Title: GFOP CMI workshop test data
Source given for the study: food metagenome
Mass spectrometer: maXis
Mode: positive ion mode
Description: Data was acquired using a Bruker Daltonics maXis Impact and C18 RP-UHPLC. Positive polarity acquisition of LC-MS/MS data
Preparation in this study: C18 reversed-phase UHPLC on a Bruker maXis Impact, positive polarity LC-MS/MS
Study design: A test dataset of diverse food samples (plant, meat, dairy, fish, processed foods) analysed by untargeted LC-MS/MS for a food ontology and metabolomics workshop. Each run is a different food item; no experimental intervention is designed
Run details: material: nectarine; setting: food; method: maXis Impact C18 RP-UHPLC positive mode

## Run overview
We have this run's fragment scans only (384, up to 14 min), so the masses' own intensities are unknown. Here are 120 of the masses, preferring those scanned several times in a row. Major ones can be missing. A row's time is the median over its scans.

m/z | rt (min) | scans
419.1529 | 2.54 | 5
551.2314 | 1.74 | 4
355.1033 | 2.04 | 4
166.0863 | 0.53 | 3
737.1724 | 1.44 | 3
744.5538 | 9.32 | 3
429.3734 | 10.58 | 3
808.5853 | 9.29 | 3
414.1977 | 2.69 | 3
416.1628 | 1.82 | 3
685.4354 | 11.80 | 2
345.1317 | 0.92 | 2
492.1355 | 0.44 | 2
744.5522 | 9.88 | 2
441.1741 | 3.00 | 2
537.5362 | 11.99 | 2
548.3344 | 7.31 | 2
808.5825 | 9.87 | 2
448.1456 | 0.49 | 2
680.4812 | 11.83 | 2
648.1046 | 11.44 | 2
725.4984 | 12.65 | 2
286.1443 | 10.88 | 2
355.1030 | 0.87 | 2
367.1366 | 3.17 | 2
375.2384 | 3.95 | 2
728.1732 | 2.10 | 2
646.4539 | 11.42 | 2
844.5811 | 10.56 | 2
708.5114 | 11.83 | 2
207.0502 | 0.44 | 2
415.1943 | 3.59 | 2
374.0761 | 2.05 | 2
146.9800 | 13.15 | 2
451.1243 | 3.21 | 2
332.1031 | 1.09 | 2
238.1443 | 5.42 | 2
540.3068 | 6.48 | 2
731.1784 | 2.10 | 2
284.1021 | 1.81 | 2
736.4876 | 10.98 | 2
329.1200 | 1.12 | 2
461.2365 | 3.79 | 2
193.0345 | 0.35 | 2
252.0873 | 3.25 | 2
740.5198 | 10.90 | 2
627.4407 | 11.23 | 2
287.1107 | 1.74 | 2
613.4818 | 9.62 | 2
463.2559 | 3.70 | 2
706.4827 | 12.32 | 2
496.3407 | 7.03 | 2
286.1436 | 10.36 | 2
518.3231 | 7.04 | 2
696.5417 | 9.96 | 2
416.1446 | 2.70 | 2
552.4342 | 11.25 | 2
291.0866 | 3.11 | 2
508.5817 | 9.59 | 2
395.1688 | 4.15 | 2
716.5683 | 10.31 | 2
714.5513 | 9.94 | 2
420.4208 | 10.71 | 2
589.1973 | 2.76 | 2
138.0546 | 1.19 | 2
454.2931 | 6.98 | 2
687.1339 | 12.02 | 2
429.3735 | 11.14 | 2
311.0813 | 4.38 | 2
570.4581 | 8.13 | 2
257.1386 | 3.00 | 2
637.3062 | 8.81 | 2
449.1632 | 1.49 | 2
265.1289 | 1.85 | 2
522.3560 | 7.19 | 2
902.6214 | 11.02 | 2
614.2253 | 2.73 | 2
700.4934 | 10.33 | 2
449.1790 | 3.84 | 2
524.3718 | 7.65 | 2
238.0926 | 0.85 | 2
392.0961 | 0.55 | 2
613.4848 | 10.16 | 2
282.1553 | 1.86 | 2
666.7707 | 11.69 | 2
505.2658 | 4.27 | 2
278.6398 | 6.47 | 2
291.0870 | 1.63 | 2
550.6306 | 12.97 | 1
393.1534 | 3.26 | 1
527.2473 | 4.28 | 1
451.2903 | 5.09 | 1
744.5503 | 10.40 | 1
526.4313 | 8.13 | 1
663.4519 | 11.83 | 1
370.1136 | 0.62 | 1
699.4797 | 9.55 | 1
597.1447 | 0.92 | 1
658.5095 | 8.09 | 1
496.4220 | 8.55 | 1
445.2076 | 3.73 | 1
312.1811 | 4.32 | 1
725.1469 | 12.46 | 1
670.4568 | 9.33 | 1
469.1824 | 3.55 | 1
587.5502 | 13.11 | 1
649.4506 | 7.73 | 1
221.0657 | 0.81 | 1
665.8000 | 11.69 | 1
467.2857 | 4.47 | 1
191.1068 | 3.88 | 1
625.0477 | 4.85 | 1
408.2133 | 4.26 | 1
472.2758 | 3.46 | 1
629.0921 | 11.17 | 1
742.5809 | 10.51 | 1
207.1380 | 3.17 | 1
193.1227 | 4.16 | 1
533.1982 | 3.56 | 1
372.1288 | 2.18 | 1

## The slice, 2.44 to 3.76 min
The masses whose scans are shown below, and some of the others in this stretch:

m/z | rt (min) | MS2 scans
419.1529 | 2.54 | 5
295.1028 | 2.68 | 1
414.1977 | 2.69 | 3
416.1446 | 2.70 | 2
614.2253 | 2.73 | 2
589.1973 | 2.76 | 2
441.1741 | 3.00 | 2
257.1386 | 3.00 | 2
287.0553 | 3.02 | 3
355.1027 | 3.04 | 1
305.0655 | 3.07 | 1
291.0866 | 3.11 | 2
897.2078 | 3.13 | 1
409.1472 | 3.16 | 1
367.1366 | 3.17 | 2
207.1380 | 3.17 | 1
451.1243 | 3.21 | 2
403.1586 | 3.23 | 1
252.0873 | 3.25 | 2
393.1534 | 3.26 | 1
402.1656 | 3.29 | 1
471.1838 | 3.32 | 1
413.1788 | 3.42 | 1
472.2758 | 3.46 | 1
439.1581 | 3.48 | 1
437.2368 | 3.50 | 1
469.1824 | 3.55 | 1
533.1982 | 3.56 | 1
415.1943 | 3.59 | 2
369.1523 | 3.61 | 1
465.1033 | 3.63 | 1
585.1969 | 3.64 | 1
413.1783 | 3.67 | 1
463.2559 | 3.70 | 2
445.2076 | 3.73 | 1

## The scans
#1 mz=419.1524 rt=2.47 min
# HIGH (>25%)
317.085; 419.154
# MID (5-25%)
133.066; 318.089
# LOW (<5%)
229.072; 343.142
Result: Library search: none. Candidate ion formulas, none certain: C23H20FN4O3+ 0.90.

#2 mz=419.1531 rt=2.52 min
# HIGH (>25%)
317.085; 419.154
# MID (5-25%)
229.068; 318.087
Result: Assigned ions: 317.085 C13H17O9+, 229.068 C8H14NaO6+. Likely formula C16H28O11 ([M+Na]+, ion C16H28NaO11+). Confidence 0.99. Likely class: Fatty Acyls.
Structure candidates for C16H28O11 [M+Na]+, most likely first: CCC(C)C(=O)OC1OC(COC2OCC(O)C(O)C2O)C(O)C(O)C1O 0.14 | 1-(3-Methylbutanoyl)-6-apiosylglucose, CC(C)CC(=O)OC1OC(COC2OCC(O)(CO)C2O)C(O)C(O)C1O 0.06 | none of these 0.80

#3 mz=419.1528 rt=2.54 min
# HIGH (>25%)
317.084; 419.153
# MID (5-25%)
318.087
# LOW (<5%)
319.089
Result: Likely formula C16H28O11 ([M+Na]+, ion C16H28NaO11+). Confidence 0.99. Likely class: Fatty Acyls.
Structure candidates for C16H28O11 [M+Na]+, most likely first: CCC(C)C(=O)OC1OC(COC2OCC(O)C(O)C2O)C(O)C(O)C1O 0.14 | 1-(3-Methylbutanoyl)-6-apiosylglucose, CC(C)CC(=O)OC1OC(COC2OCC(O)(CO)C2O)C(O)C(O)C1O 0.06 | none of these 0.80

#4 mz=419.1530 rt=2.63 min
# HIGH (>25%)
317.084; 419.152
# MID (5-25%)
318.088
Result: Likely formula C16H28O11 ([M+Na]+, ion C16H28NaO11+). A better scan would help confirm this. Confidence 0.85.

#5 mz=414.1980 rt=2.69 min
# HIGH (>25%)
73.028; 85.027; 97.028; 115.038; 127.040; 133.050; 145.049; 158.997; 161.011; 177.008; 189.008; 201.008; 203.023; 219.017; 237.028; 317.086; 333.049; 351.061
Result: Tentative composition C16H32NO11+. The call may need more than this one scan.

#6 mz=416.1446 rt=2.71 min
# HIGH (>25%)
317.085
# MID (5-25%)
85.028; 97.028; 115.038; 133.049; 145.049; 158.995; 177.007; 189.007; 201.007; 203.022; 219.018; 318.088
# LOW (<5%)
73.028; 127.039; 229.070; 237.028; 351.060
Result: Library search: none. Formula: undetermined. Low-mass fragments fit 115.038 C5H7O3+, 85.028 C4H5O2+.

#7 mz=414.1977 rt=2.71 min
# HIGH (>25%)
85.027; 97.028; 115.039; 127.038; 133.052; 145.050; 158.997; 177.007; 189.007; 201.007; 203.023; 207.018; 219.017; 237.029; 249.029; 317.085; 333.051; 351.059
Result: Fragments: 145.050 C6H9O4+, 127.038 C6H7O3+, 115.039 C5H7O3+, 97.028 C5H5O2+, 85.027 C4H5O2+. Composition C16H32NO11+; not identified further.

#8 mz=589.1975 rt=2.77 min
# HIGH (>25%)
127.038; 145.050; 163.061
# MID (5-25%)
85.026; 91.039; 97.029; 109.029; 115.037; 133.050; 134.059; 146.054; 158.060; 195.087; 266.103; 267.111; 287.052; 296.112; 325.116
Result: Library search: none. Formula: undetermined. Low-mass fragments fit 109.029 C6H5O2+, 97.029 C5H5O2+, 91.039 C3H7O3+.

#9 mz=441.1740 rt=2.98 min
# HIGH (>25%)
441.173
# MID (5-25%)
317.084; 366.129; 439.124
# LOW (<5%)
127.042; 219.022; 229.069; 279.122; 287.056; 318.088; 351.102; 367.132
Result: Fragments: 317.084 C11H18NaO9+, 279.122 C15H19O5+, 229.069 C10H13O6+. Likely formula C19H30O10 ([M+Na]+, ion C19H30NaO10+).

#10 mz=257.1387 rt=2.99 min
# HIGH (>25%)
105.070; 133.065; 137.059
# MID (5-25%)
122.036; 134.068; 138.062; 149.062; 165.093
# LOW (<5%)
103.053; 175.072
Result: Likely formula C13H20O5 ([M+H]+, ion C13H21O5+). Confidence 0.98.
Structure candidates for C13H20O5 [M+H]+, most likely first: 2-[4-(3-Hydroxypropyl)-2-methoxyphenoxy]-1,3-propanediol, COc1cc(CCCO)ccc1OC(CO)CO 0.50 | none of these 0.50

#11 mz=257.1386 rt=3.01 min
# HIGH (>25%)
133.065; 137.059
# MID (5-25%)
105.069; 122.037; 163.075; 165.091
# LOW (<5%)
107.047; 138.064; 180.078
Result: Fragments: 165.091 C10H13O2+, 163.075 C10H11O2+, 137.059 C8H9O2+, 133.065 C9H9O+, 105.069 C8H9+. Tentatively 2-[4-(3-Hydroxypropyl)-2-methoxyphenoxy]-1,3-propanediol, COc1cc(CCCO)ccc1OC(CO)CO (C13H20O5, [M+H]+). Confidence 0.63. Likely class: Phenol ethers.
Structure candidates for C13H20O5 [M+H]+, most likely first: 2-[4-(3-Hydroxypropyl)-2-methoxyphenoxy]-1,3-propanediol, COc1cc(CCCO)ccc1OC(CO)CO 0.63 | none of these 0.37

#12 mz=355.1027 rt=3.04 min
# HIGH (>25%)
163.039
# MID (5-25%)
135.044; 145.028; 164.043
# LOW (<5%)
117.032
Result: Characteristic ions: 163.039 caffeoyl acylium. [M+H]+, C16H18O9, O=C(C=Cc1ccc(O)c(O)c1)OC1CC(O)(C(=O)O)CC(O)C1O, Chlorogenic Acid [level 2] The spectrum does not separate it from Cryptochlorogenic acid (O=C(C=Cc1ccc(O)c(O)c1)OC1C(O)CC(O)(C(=O)O)CC1O). (Organic oxygen compounds / Organooxygen compounds)

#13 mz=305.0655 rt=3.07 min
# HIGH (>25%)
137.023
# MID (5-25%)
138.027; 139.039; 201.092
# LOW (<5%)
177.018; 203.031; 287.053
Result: Tentative composition C15H13O7+. This ion alone may not settle the call. Confidence 0.87.

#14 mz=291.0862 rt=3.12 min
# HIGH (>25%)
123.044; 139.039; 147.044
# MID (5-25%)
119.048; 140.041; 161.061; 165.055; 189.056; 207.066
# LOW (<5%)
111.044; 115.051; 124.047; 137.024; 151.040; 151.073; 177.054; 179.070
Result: Peaks explained: 139.039 C7H7O3+, 123.044 C7H7O2+. Level 2: epicatechin | C15H14O6 | [M+H]+ | Oc1cc(O)c2c(c1)OC(c1ccc(O)c(O)c1)C(O)C2 Alternative with the same formula: 3`,4,4`,5,7-Pentahydroxyflavan (Oc1cc(O)c2c(c1)OC(c1ccc(O)c(O)c1)CC2O). (Flavonoids)

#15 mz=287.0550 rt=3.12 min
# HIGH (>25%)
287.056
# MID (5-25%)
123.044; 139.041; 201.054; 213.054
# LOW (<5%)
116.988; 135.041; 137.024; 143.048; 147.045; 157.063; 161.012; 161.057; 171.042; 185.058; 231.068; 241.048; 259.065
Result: Composition C15H11O6+; not identified further.

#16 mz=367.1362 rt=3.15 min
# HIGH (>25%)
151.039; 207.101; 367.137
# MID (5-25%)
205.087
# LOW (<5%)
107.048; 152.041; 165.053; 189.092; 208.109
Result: Peaks explained: 207.101 C12H15O3+, 151.039 C8H7O3+. Tentative composition C16H24NaO8+. Confidence 0.85.

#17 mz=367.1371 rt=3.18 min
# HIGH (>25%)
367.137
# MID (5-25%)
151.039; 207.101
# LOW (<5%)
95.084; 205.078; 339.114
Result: Fragment formulas: 207.101 C12H15O3+, 151.039 C8H7O3+. Composition C16H24NaO8+; not identified further. Confidence 0.94.

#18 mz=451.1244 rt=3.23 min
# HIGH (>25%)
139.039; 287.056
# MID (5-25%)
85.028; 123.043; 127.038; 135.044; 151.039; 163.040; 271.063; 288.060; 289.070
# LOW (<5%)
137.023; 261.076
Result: Peaks explained: 287.056 C15H11O6+, 139.039 C7H7O3+. Likely formula C21H22O11 ([M+H]+, ion C21H23O11+). Confidence 0.78. Likely class: Flavonoids.
Structure candidates for C21H22O11 [M+H]+, most likely first: Astilbin, CC1OC(OC2C(=O)c3c(O)cc(O)cc3OC2c2ccc(O)c(O)c2)C(O)C(O)C1O 0.20 | OCC1OC(OC2=Cc3c(O)cc(O)cc3OC2c2ccc(O)c(O)c2)C(O)C(O)C1O 0.04 | none of these 0.76

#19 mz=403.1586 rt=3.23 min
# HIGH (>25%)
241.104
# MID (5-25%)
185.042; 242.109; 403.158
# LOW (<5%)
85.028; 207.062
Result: Assigned product ions: 241.104 C10H18NaO5+, 185.042 C6H10NaO5+. Likely formula C16H28O10 ([M+Na]+, ion C16H28NaO10+). Confidence 0.77.

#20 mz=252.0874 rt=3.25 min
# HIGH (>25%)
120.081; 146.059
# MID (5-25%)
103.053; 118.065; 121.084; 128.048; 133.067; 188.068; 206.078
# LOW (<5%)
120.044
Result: Tentative composition C12H14NO5+. The call may need more than this one scan. Confidence 0.70.
Structure candidates for C12H13NO5 [M+H]+, most likely first: n-carboxyacetyl-d-phenylalanine, O=C(O)CC(=O)NC(Cc1ccccc1)C(=O)O 0.44 | none of these 0.56

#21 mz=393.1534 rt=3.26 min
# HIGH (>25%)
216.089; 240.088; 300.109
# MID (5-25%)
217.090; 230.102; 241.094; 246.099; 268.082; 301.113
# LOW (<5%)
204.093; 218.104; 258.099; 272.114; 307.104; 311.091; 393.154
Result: Fragments: 300.109 C14H14N5O3+, 240.088 C12H10N5O+. Tentatively COC(=O)NC(C(=O)OC)C(O)Cc1c(C)nc2n(C)c3nc[nH]c3c(=O)n12 (C16H20N6O6, [M+H]+). Confidence 0.66. Likely class: Carboxylic acids and derivatives.
Structure candidates for C16H20N6O6 [M+H]+, most likely first: COC(=O)NC(C(=O)OC)C(O)Cc1c(C)nc2n(C)c3nc[nH]c3c(=O)n12 0.66 | COC(=O)NC(CC(O)c1c(C)nc2n(C)c3nc[nH]c3c(=O)n12)C(=O)OC (in silico) 0.03 | none of these 0.31

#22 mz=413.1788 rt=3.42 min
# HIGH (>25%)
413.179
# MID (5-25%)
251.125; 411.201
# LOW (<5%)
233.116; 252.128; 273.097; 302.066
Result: Fragments: 273.097 C12H17O7+, 251.125 C12H20NaO4+. Tentative composition C18H30NaO9+.

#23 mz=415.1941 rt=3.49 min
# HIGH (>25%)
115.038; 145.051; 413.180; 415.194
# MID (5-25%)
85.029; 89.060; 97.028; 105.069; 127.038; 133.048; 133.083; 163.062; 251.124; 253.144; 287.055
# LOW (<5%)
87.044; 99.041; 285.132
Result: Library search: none. Formula: undetermined. Low-mass fragments fit 115.038 C5H7O3+, 105.069 C8H9+, 97.028 C5H5O2+, 89.060 C4H9O2+, 85.029 C4H5O2+.

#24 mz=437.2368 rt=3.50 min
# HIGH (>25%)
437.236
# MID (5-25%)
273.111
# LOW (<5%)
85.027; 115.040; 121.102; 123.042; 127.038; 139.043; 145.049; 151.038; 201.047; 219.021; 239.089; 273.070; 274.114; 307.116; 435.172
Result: Likely formula C19H34N4O6 ([M+Na]+, ion C19H34N4NaO6+). This ion alone may not settle the call. Confidence 0.72.

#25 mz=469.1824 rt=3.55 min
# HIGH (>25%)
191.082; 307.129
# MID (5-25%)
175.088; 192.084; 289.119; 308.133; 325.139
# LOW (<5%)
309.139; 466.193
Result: Peaks explained: 325.139 C15H21N2O6+, 307.129 C15H19N2O5+, 191.082 C10H11N2O2+. Tentative composition C21H29N2O10+. Confidence 0.85.

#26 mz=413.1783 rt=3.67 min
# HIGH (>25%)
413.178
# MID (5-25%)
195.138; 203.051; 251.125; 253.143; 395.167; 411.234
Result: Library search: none. Formula: undetermined. Mass differences fit H2O to 395.167, C6H10O5 to 251.125.

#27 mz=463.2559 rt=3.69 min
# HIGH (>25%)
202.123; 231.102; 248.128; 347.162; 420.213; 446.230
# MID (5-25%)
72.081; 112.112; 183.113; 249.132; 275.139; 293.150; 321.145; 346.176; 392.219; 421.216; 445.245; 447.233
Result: Assigned product ions: 446.230 C23H32N3O6+, 420.213 C21H30N3O6+, 248.128 C14H18NO3+, 231.102 C14H15O3+. Likely formula C23H34N4O6 ([M+H]+, ion C23H35N4O6+). Confidence 0.81.

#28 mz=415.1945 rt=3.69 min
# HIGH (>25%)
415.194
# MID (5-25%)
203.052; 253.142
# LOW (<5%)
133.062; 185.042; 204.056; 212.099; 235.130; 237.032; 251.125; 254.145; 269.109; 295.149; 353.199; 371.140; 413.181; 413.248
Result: Fragments: 251.125 C12H20NaO4+, 203.052 C6H12NaO6+. Likely formula C18H32O9 ([M+Na]+, ion C18H32NaO9+). Confidence 0.96.

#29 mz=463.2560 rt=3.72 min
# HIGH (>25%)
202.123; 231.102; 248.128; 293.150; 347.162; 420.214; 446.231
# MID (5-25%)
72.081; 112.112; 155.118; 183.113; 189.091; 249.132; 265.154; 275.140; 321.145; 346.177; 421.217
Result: Fragment formulas: 420.214 C21H30N3O6+, 248.128 C14H18NO3+, 231.102 C14H15O3+. Likely formula C23H34N4O6 ([M+H]+, ion C23H35N4O6+). Confidence 0.81.

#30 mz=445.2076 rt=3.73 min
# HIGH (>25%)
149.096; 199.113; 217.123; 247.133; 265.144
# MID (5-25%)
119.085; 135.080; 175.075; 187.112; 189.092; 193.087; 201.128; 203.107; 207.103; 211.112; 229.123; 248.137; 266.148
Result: Fragments: 265.144 C15H21O4+, 247.133 C15H19O3+. [M+H]+ of C21H32O10; a weak lead is dihydrophaseic acid 4-O-glucoside, CC(C=CC1(O)C2(C)COC1(C)CC(OC1OC(CO)C(O)C(O)C1O)C2)=CC(=O)O or something close to it. Confidence 0.66. Likely class: Prenol lipids.

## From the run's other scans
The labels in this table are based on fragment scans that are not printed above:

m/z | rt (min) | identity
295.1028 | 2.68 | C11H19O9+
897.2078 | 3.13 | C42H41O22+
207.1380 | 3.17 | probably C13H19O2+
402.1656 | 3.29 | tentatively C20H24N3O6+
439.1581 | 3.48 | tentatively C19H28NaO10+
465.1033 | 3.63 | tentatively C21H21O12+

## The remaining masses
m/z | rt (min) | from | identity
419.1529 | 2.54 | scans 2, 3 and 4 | probably C16H28O11 [M+Na]+
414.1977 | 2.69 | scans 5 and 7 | tentatively C16H32NO11+
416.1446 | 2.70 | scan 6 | unknown
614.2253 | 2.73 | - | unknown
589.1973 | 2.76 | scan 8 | unknown
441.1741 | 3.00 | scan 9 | probably C19H30O10 [M+Na]+
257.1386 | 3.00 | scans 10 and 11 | tentatively 2-[4-(3-Hydroxypropyl)-2-methoxyphenoxy]-1,3-propanediol, C13H20O5 [M+H]+
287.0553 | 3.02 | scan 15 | probably C15H11O6+
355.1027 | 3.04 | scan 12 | putatively Chlorogenic Acid or an isomer, C16H18O9 [M+H]+
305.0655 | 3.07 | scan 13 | tentatively C15H13O7+
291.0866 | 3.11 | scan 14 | putatively epicatechin or an isomer, C15H14O6 [M+H]+
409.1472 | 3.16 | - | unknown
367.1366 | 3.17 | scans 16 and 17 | tentatively C16H24NaO8+
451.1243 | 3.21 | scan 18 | probably C21H22O11 [M+H]+
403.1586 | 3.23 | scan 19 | probably C16H28O10 [M+Na]+
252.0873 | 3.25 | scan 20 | tentatively C12H14NO5+
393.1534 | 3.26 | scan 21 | tentatively COC(=O)NC(C(=O)OC)C(O)Cc1c(C)nc2n(C)c3nc[nH]c3c(=O)n12, C16H20N6O6 [M+H]+
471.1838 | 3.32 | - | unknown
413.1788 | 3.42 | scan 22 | tentatively C18H30NaO9+
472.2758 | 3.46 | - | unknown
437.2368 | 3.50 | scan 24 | probably C19H34N4O6 [M+Na]+
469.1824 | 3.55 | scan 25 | tentatively C21H29N2O10+
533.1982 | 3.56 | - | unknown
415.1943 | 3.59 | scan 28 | probably C18H32O9 [M+Na]+
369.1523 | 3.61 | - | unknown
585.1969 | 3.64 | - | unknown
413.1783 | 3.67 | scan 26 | unknown
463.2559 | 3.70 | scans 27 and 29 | probably C23H34N4O6 [M+H]+
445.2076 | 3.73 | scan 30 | tentatively dihydrophaseic acid 4-O-glucoside or an isomer, C21H32O10 [M+H]+